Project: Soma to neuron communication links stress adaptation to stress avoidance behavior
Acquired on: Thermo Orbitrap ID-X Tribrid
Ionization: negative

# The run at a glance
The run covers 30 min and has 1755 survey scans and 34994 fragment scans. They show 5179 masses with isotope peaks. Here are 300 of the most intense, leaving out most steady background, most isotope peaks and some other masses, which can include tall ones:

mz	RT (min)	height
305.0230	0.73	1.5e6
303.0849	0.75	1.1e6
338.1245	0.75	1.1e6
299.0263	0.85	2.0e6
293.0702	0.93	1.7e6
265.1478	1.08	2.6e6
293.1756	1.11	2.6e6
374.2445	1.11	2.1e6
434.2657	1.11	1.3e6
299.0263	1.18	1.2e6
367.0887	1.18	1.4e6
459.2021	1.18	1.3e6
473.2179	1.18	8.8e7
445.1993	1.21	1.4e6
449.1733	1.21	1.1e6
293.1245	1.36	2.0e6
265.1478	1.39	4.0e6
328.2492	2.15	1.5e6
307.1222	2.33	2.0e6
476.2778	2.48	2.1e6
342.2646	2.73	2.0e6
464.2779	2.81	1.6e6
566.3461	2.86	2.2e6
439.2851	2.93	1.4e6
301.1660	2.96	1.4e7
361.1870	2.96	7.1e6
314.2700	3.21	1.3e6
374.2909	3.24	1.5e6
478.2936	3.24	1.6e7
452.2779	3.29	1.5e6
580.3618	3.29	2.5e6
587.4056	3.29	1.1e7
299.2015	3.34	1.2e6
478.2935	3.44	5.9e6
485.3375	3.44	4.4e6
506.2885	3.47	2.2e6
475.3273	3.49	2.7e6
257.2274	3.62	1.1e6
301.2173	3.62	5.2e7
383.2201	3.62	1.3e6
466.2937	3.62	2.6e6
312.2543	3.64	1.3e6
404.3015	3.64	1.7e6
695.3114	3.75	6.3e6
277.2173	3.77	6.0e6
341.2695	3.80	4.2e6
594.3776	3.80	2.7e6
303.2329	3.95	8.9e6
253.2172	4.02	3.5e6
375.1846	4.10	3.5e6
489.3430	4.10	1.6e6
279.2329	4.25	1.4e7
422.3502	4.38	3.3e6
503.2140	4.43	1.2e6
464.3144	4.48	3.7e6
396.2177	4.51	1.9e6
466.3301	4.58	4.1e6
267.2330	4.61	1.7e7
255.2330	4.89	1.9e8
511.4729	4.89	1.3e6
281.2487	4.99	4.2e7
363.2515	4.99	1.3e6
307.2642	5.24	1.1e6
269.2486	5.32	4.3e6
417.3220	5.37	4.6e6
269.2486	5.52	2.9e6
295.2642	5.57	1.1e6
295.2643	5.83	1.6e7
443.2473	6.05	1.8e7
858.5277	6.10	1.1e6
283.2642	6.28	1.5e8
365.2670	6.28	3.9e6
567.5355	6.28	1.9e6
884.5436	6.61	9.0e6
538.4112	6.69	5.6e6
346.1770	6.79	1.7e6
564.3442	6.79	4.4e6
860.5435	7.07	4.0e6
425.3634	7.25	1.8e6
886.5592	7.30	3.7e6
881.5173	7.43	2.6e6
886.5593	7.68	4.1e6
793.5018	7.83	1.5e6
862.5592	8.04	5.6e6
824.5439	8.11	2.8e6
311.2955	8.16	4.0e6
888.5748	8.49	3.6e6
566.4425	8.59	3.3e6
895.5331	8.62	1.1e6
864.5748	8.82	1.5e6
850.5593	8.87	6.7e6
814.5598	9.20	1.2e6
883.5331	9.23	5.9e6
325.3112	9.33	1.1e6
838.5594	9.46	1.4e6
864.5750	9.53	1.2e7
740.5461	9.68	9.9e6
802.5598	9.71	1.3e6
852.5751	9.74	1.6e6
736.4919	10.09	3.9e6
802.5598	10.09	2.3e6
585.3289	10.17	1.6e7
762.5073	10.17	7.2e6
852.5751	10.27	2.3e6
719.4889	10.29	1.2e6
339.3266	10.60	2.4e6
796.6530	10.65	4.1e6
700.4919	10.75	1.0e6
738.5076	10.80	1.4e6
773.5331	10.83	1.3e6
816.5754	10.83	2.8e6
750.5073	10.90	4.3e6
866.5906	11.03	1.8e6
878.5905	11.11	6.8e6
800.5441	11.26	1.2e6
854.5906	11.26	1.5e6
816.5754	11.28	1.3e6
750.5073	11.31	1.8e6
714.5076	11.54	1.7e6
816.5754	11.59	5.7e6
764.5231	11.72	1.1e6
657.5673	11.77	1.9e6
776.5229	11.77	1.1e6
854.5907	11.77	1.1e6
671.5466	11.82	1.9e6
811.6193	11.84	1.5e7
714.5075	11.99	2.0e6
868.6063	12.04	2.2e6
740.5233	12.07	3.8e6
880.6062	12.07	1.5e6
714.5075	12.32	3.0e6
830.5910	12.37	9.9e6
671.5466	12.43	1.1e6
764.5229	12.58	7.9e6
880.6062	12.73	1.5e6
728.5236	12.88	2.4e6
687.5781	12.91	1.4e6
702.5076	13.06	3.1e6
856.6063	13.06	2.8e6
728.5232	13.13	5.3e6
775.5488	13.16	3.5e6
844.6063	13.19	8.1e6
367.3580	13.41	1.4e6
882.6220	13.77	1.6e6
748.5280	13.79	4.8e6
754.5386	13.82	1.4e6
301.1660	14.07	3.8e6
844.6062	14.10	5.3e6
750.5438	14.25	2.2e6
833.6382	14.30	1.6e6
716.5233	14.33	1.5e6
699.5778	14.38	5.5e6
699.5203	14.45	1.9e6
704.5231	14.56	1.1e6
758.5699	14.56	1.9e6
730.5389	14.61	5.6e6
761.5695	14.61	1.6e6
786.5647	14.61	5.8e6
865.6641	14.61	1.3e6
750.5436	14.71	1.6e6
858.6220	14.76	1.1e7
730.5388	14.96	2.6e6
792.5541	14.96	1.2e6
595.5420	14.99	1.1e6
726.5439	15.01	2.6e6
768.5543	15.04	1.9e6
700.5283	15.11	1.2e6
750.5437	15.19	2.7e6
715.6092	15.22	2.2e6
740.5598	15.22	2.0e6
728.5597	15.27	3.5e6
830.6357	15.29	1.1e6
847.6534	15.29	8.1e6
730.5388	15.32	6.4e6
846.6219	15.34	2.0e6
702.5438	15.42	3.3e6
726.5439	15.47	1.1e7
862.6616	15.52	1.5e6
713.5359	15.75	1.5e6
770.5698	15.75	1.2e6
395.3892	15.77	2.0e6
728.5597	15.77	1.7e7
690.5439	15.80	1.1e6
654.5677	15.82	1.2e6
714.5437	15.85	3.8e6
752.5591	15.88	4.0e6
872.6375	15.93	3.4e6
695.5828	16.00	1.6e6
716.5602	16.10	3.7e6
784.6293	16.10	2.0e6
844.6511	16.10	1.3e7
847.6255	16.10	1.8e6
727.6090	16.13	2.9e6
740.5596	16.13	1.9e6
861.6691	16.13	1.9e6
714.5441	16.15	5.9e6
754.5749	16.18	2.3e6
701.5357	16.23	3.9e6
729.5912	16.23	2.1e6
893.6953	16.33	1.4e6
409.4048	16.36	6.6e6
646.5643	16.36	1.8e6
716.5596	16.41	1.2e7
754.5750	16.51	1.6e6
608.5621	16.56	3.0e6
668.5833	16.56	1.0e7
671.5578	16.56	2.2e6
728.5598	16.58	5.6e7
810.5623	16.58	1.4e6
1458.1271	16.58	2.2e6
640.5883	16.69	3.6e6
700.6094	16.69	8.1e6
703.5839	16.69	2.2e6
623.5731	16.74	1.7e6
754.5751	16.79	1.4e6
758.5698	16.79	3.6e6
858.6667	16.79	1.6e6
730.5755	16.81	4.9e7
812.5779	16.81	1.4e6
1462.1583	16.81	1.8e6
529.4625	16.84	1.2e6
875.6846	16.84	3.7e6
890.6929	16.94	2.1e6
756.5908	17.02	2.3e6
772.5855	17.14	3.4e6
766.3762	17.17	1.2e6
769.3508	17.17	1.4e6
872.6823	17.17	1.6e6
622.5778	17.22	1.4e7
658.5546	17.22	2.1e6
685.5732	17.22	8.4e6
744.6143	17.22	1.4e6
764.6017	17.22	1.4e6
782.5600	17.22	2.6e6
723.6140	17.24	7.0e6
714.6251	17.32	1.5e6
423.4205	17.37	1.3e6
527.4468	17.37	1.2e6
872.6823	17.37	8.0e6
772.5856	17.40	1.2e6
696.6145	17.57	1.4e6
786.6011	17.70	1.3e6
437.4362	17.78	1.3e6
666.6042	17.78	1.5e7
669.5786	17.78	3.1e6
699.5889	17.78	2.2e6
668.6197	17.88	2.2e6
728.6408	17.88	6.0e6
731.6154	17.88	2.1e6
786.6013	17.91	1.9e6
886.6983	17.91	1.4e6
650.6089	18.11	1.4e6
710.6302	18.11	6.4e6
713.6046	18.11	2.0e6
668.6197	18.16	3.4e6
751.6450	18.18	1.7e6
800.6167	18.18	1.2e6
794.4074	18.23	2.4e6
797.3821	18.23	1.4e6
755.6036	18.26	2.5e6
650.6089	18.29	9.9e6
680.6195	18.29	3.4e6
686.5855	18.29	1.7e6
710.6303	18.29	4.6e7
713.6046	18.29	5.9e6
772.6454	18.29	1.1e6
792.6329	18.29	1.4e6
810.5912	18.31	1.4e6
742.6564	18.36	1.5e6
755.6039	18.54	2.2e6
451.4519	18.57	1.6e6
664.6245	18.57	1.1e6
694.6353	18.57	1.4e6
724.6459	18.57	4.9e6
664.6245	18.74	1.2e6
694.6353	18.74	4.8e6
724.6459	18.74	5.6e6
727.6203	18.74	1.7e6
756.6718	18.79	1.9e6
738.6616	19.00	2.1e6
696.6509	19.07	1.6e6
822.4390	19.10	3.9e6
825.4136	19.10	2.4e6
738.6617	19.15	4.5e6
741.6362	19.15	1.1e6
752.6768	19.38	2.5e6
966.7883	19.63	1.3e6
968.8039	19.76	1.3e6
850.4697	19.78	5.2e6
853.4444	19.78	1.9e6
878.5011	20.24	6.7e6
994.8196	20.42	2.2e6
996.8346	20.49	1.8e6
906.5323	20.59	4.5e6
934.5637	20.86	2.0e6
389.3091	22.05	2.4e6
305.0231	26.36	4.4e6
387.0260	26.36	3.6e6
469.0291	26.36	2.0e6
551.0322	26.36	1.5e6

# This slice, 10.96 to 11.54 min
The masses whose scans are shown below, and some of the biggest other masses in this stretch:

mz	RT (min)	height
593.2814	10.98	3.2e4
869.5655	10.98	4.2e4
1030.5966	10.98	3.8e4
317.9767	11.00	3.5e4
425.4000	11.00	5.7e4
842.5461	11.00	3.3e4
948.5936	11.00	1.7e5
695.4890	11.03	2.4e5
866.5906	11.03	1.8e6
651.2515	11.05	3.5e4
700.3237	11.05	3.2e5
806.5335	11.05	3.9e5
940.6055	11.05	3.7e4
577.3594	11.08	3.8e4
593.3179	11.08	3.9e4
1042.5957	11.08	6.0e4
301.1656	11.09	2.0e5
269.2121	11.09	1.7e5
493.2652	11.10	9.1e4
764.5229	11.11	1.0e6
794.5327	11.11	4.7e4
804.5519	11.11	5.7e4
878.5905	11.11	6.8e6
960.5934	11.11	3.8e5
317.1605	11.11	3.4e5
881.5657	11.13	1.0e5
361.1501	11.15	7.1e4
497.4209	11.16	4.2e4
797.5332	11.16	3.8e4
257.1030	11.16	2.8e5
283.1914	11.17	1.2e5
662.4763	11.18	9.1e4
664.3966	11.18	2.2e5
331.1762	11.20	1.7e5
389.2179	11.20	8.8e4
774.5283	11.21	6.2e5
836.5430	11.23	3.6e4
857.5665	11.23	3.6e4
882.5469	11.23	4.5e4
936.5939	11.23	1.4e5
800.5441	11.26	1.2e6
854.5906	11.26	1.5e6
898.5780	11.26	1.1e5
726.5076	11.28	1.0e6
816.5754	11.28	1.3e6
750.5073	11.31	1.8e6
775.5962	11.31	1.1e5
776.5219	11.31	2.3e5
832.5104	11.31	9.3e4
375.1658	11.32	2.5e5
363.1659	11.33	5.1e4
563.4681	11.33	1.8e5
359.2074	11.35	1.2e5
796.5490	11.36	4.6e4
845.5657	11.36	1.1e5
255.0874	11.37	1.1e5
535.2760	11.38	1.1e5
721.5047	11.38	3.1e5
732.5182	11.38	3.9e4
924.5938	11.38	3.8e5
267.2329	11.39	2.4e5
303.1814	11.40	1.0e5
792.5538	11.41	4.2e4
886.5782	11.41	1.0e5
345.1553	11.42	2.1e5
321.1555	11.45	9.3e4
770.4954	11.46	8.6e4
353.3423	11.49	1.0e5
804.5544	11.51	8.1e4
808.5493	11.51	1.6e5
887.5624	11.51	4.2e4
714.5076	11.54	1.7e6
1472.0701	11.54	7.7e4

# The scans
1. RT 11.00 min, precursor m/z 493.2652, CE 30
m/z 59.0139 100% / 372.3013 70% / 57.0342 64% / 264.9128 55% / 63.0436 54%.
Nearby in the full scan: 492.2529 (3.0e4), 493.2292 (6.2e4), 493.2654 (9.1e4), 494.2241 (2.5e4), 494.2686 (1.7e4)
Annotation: Ion formula probably C23H41O11-. Another ion of the same compound would help confirm this.

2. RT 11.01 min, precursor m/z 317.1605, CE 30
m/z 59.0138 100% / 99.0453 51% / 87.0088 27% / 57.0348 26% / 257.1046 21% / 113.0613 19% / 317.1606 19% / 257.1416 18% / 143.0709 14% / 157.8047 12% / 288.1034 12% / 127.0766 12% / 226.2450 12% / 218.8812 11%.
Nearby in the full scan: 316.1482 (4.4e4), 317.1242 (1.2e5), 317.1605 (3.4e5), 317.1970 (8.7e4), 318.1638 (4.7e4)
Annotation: Ion formula C15H25O7-; adduct and structure open.
Peak formulas, by exact mass: 57.0348 C3H5O- | 59.0138 C2H3O2- | 87.0088 C3H3O3- | 99.0453 C5H7O2- | 113.0613 C6H9O2- | 127.0766 C7H11O2- (C8H14O5 lost) | 143.0709 C7H11O3- (C8H14O4 lost) | 317.1606 precursor

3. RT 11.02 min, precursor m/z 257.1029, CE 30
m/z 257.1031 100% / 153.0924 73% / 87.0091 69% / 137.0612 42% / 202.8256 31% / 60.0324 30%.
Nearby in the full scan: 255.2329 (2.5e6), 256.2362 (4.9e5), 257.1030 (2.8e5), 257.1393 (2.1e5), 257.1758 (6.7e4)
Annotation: Ion formula C12H17O6-; adduct and structure open.
Peak formulas, by exact mass: 87.0091 C3H3O3- (C9H14O3 lost) | 137.0612 C8H9O2- (C4H8O4 lost) | 153.0924 C9H13O2- (C3H4O4 lost) | 257.1031 precursor

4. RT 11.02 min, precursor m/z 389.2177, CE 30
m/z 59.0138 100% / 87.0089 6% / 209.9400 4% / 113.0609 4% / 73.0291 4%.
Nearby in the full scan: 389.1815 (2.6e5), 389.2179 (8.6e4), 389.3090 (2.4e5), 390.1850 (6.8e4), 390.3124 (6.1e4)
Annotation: Ion formula C19H33O8-; adduct and structure open.
Peak formulas, by exact mass: 59.0138 C2H3O2- | 73.0291 C3H5O2- | 87.0089 C3H3O3- | 113.0609 C6H9O2-

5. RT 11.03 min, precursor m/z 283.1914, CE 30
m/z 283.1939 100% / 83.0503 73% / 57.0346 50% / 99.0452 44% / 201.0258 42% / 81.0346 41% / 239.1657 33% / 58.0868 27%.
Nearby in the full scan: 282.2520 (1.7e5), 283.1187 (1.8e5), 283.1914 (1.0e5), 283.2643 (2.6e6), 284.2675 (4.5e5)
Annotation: Ion formula C16H27O4-; adduct and structure open.
Peak formulas, by exact mass: 57.0346 C3H5O- | 81.0346 C5H5O- | 83.0503 C5H7O- | 99.0452 C5H7O2- (C11H20O2 lost) | 239.1657 C14H23O3- (C2H4O lost) | 283.1939 precursor

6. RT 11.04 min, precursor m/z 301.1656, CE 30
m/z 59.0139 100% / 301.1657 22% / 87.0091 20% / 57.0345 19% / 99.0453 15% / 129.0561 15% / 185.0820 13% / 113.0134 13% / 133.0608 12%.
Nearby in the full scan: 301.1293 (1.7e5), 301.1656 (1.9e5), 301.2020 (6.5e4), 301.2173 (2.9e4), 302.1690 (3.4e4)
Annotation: Ion formula C15H25O6-; adduct and structure open.
Peak formulas, by exact mass: 57.0345 C3H5O- | 59.0139 C2H3O2- | 87.0091 C3H3O3- | 99.0453 C5H7O2- | 129.0561 C6H9O3- (C9H16O3 lost) | 185.0820 C9H13O4- (C6H12O2 lost) | 301.1657 precursor

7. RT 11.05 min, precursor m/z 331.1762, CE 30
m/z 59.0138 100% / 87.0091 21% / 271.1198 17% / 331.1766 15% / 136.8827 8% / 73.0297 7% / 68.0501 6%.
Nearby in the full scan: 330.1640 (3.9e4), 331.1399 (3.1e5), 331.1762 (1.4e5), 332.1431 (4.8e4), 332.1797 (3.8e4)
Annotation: Ion formula C16H27O7-; adduct and structure open.
Peak formulas, by exact mass: 59.0138 C2H3O2- | 73.0297 C3H5O2- | 87.0091 C3H3O3- | 331.1766 precursor

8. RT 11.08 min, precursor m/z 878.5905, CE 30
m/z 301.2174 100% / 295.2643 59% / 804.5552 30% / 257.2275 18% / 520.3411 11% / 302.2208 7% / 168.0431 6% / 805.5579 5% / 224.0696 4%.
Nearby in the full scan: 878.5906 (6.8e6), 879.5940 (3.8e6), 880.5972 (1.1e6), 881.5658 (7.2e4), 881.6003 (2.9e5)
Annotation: phosphatidylcholine; PC 19:1_20:5; C47H82NO8P; [M+CH3COO]-.
Peak formulas, by exact mass: 168.0431 C4H11NO4P- | 224.0696 C7H15NO5P- | 257.2275 C19H29- | 295.2643 C19H35O2- | 301.2174 C20H29O2- | 520.3411 C26H51NO7P- | 804.5552 C46H79NO8P- (C3H6O2 lost)

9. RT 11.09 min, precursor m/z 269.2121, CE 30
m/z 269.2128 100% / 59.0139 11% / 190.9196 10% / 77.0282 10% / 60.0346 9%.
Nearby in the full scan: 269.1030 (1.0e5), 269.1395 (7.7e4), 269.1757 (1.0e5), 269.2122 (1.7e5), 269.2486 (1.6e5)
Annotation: Ion formula probably C16H29O3-. The spectrum may be mixed.

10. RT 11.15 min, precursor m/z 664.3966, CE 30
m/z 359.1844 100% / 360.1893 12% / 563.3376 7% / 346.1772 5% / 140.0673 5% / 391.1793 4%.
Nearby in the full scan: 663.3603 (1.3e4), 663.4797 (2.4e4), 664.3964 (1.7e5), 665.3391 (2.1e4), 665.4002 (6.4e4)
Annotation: Tentative formulas, best first: C38H54N3O7-, score 0.48.

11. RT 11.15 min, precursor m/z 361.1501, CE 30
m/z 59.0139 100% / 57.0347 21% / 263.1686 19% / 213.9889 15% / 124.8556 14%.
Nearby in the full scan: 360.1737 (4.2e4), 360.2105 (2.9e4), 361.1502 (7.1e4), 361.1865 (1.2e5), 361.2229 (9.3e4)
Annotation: Ion formula probably C16H25O9-. The spectrum may be mixed.
Peak formulas, by exact mass: 57.0347 C3H5O- | 59.0139 C2H3O2-

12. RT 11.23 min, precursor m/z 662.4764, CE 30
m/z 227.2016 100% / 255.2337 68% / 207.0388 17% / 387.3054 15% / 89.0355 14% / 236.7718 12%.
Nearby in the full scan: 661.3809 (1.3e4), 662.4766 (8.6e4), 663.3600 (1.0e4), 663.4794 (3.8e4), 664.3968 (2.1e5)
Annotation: A weak lead: PE 30:0, C35H70NO8P, [M-H]-.
Peak formulas, by exact mass: 227.2016 C14H27O2- | 255.2337 C16H31O2-

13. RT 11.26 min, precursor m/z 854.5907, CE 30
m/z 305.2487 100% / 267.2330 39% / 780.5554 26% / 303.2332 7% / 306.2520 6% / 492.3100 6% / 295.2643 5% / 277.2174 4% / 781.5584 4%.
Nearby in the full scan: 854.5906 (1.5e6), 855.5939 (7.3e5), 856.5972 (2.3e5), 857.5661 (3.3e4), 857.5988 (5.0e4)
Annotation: [M+CH3COO]- of PC 17:1_20:3, C45H82NO8P (rule-based lipid annotation). Chain lengths come from the fragments; sn-positions and double-bond positions are open.
Peak formulas, by exact mass: 267.2330 C17H31O2- | 277.2174 C18H29O2- | 295.2643 C19H35O2- | 303.2332 C20H31O2- | 305.2487 C20H33O2- | 492.3100 C24H47NO7P- | 780.5554 C44H79NO8P- (C3H6O2 lost)

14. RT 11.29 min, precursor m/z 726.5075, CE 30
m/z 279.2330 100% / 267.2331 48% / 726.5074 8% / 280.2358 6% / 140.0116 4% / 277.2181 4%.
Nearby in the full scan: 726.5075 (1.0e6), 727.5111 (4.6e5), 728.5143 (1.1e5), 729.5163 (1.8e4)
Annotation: The fragments point to phosphatidylethanolamine: PE 17:1_18:2, C40H74NO8P, [M-H]-.
Peak formulas, by exact mass: 140.0116 C2H7NO4P- | 267.2331 C17H31O2- | 277.2181 C18H29O2- | 279.2330 C18H31O2- | 726.5074 precursor

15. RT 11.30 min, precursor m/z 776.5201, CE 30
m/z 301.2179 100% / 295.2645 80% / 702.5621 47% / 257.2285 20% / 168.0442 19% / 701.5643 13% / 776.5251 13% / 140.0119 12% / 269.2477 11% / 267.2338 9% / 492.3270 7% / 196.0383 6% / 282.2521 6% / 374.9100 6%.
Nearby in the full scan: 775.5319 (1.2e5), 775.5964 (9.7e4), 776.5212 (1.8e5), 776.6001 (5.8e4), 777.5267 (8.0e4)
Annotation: The fragments point to phosphatidylethanolamine: PE 19:1_20:5, C44H76NO8P, [M-H]-.
Peak formulas, by exact mass: 140.0119 C2H7NO4P- | 196.0383 C5H11NO5P- | 257.2285 C19H29- | 267.2338 C17H31O2- | 269.2477 C17H33O2- | 295.2645 C19H35O2- | 301.2179 C20H29O2- | 776.5251 precursor

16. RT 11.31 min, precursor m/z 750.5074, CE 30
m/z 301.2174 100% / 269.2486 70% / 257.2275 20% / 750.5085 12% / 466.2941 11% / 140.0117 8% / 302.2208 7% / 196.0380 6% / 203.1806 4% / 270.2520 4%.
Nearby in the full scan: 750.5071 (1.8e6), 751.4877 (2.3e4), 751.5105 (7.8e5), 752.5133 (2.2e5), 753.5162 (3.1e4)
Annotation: [M-H]- of PE 17:0_20:5, C42H74NO8P (rule-based lipid annotation).
Peak formulas, by exact mass: 140.0117 C2H7NO4P- | 196.0380 C5H11NO5P- | 203.1806 C15H23- | 257.2275 C19H29- | 269.2486 C17H33O2- | 301.2174 C20H29O2- | 466.2941 C22H45NO7P- | 750.5085 precursor

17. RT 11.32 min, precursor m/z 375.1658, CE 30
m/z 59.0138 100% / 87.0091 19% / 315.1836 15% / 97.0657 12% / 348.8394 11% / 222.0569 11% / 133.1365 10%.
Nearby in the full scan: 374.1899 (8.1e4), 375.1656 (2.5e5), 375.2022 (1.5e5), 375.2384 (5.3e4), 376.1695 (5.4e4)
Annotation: Ion formula probably C17H27O9-. Another ion of the same compound would help confirm this.
Peak formulas, by exact mass: 59.0138 C2H3O2- | 87.0091 C3H3O3- | 97.0657 C6H9O-

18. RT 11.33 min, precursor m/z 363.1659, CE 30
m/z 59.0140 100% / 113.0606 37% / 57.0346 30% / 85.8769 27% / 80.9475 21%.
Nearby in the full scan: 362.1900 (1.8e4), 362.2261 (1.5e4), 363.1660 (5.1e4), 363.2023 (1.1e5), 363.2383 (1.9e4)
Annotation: Ion formula probably C16H27O9-. The spectrum may be mixed.
Peak formulas, by exact mass: 57.0346 C3H5O- | 59.0140 C2H3O2- | 113.0606 C6H9O2-

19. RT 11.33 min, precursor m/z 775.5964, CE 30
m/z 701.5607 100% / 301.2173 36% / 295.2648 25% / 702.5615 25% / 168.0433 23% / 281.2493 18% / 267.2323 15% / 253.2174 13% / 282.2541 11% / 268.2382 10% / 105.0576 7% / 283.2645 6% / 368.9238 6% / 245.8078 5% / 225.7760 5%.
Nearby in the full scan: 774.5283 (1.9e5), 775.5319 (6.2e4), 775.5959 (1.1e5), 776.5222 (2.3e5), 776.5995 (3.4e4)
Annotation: [M+CH3COO]- of SM 35:1;O2, C40H81N2O6P.
Peak formulas, by exact mass: 168.0433 C4H11NO4P- | 253.2174 C16H29O2- | 267.2323 C17H31O2- | 281.2493 C18H33O2- | 283.2645 C18H35O2- | 295.2648 C19H35O2- | 301.2173 C20H29O2- | 701.5607 C39H78N2O6P- (C3H6O2 lost)

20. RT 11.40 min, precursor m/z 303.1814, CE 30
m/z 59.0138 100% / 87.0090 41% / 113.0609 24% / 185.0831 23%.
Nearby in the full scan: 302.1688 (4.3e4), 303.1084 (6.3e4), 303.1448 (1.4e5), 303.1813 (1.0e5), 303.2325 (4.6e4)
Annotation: Ion formula probably C15H27O6-. The spectrum may be mixed.
Peak formulas, by exact mass: 59.0138 C2H3O2- | 87.0090 C3H3O3- | 113.0609 C6H9O2- (C9H18O4 lost)

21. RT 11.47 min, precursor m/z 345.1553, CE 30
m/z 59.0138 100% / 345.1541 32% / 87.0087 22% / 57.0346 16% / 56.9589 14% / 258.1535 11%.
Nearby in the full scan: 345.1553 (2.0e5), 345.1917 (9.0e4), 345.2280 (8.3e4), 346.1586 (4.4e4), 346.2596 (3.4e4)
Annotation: Ion formula probably C16H25O8-.
Peak formulas, by exact mass: 57.0346 C3H5O- | 59.0138 C2H3O2- | 87.0087 C3H3O3- | 345.1541 precursor

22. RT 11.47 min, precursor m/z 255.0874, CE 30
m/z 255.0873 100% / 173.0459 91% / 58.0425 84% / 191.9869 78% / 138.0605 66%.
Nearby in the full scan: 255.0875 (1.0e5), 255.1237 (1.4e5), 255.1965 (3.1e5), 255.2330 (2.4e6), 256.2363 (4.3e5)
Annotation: Ion formula probably C12H15O6-. A better scan would help confirm this. The spectrum may be mixed.
Peak formulas, by exact mass: 173.0459 C7H9O5- (C5H6O lost) | 255.0873 precursor

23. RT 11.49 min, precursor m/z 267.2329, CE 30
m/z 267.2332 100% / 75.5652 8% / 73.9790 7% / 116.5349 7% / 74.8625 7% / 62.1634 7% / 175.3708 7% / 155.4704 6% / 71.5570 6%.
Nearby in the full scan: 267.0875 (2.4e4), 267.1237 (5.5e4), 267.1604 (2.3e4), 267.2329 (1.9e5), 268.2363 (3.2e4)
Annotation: Ion formula probably C17H31O2-. Another ion of the same compound would help confirm this.

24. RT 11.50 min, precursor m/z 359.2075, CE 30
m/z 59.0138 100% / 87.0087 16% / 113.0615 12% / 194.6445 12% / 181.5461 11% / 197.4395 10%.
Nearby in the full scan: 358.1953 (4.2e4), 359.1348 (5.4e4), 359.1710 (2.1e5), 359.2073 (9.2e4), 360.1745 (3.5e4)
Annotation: Ion formula C18H31O7-; adduct and structure open. The spectrum may be mixed.
Peak formulas, by exact mass: 59.0138 C2H3O2- | 87.0087 C3H3O3- | 113.0615 C6H9O2-

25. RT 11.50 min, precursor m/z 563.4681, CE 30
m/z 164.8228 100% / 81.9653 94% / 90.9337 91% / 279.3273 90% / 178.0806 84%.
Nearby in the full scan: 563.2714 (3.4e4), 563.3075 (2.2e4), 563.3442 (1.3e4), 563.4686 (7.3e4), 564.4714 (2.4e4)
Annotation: Ion formula probably C35H63O5-. A better scan would help confirm this. Some main peaks are unassigned, so the spectrum may be mixed.

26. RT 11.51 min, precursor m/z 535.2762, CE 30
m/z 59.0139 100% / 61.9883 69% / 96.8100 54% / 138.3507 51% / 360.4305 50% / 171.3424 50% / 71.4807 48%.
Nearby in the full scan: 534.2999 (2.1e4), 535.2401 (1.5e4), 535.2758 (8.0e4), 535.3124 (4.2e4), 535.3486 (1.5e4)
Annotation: Ion formula probably C25H43O12-. Another ion of the same compound would help confirm this. Some main peaks are unassigned, so the spectrum may be mixed.

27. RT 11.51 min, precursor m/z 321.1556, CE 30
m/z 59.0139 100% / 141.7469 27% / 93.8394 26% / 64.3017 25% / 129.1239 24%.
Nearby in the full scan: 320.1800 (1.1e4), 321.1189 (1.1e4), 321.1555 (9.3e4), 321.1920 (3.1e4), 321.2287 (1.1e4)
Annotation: Ion formula C14H25O8-; adduct and structure open. A better scan would help confirm this. Some main peaks are unassigned, so the spectrum may be mixed.

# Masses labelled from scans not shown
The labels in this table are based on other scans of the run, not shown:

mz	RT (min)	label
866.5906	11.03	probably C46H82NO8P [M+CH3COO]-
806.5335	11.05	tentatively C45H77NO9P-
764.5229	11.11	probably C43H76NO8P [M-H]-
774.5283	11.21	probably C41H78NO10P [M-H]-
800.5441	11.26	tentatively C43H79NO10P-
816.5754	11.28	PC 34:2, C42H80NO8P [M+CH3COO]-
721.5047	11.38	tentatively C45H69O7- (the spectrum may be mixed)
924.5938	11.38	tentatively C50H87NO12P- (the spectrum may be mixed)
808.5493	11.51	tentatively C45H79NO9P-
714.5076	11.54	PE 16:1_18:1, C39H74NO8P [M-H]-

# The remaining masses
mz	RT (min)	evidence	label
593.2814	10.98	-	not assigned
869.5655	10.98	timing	probably [M+NO3]- of the molecule that gives 866.5906 (C46H82NO8P)
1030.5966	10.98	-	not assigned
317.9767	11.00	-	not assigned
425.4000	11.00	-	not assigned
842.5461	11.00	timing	probably [M+Cl]- of the molecule that gives 866.5906 (C46H82NO8P)
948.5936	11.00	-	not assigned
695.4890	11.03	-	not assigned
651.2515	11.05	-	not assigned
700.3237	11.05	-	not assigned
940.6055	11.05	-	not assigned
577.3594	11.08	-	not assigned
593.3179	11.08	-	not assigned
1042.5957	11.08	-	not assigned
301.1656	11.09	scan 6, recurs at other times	C15H25O6- (perhaps background, or a peak's tail)
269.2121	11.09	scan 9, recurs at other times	tentatively C16H29O3- (the spectrum may be mixed) (perhaps background, or a peak's tail)
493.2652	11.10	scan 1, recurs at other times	tentatively C23H41O11- (perhaps background, or a peak's tail)
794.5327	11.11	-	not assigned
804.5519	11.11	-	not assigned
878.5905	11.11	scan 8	PC 19:1_20:5, C47H82NO8P [M+CH3COO]-
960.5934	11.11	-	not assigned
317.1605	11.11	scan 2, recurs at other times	C15H25O7- (perhaps background, or a peak's tail)
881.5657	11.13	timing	probably [M+NO3]- of the molecule that gives 878.5905 (PC 19:1_20:5)
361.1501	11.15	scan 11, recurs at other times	tentatively C16H25O9- (the spectrum may be mixed) (perhaps background, or a peak's tail)
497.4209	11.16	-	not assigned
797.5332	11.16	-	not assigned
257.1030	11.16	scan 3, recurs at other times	C12H17O6- (perhaps background, or a peak's tail)
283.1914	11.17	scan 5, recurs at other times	C16H27O4- (perhaps background, or a peak's tail)
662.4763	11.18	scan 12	tentatively PE 30:0, C35H70NO8P [M-H]-
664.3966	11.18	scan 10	not assigned
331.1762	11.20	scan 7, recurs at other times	C16H27O7- (perhaps background, or a peak's tail)
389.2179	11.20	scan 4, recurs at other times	C19H33O8- (perhaps background, or a peak's tail)
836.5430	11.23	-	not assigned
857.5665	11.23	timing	probably [M+NO3]- of the molecule that gives 854.5906 (PC 17:1_20:3)
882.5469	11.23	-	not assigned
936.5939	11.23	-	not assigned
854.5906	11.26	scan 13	PC 17:1_20:3, C45H82NO8P [M+CH3COO]-
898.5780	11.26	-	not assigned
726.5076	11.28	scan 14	PE 17:1_18:2, C40H74NO8P [M-H]-
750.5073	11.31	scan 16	PE 17:0_20:5, C42H74NO8P [M-H]-
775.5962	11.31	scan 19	SM 35:1;O2, C40H81N2O6P [M+CH3COO]-
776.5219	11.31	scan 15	PE 19:1_20:5, C44H76NO8P [M-H]-
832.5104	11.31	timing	probably [M-H+CH3COONa]- of the molecule that gives 750.5073 (PE 17:0_20:5)
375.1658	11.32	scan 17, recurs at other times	tentatively C17H27O9- (perhaps background, or a peak's tail)
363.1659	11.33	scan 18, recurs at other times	tentatively C16H27O9- (the spectrum may be mixed) (perhaps background, or a peak's tail)
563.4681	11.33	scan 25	tentatively C35H63O5- (the spectrum may be mixed)
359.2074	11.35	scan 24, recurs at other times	C18H31O7- (the spectrum may be mixed) (perhaps background, or a peak's tail)
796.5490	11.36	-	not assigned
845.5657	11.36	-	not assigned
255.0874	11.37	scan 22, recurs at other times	tentatively C12H15O6- (the spectrum may be mixed) (perhaps background, or a peak's tail)
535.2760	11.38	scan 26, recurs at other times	tentatively C25H43O12- (the spectrum may be mixed) (perhaps background, or a peak's tail)
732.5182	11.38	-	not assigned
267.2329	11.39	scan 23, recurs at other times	tentatively C17H31O2- (perhaps background, or a peak's tail)
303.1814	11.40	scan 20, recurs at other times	tentatively C15H27O6- (the spectrum may be mixed) (perhaps background, or a peak's tail)
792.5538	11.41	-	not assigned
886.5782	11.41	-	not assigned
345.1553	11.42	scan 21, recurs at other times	tentatively C16H25O8- (perhaps background, or a peak's tail)
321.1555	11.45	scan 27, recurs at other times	probably C14H25O8- (the spectrum may be mixed) (perhaps background, or a peak's tail)
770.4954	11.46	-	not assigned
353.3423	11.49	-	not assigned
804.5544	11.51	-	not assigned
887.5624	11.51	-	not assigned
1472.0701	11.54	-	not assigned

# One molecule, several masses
- At 11.03 min, 3 masses probably come from one molecule, C46H82NO8P: 866.5906 [M+CH3COO]-, 842.5461 [M+Cl]- and 869.5655 [M+NO3]-.
- At 11.11 min, 2 masses probably come from one molecule, PC 19:1_20:5 (C47H82NO8P): 878.5905 [M+CH3COO]- and 881.5657 [M+NO3]-.
- At 11.26 min, 2 masses probably come from one molecule, PC 17:1_20:3 (C45H82NO8P): 854.5906 [M+CH3COO]- and 857.5665 [M+NO3]-.
- At 11.31 min, 2 masses probably come from one molecule, PE 17:0_20:5 (C42H74NO8P): 750.5073 [M-H]- and 832.5104 [M-H+CH3COONa]-.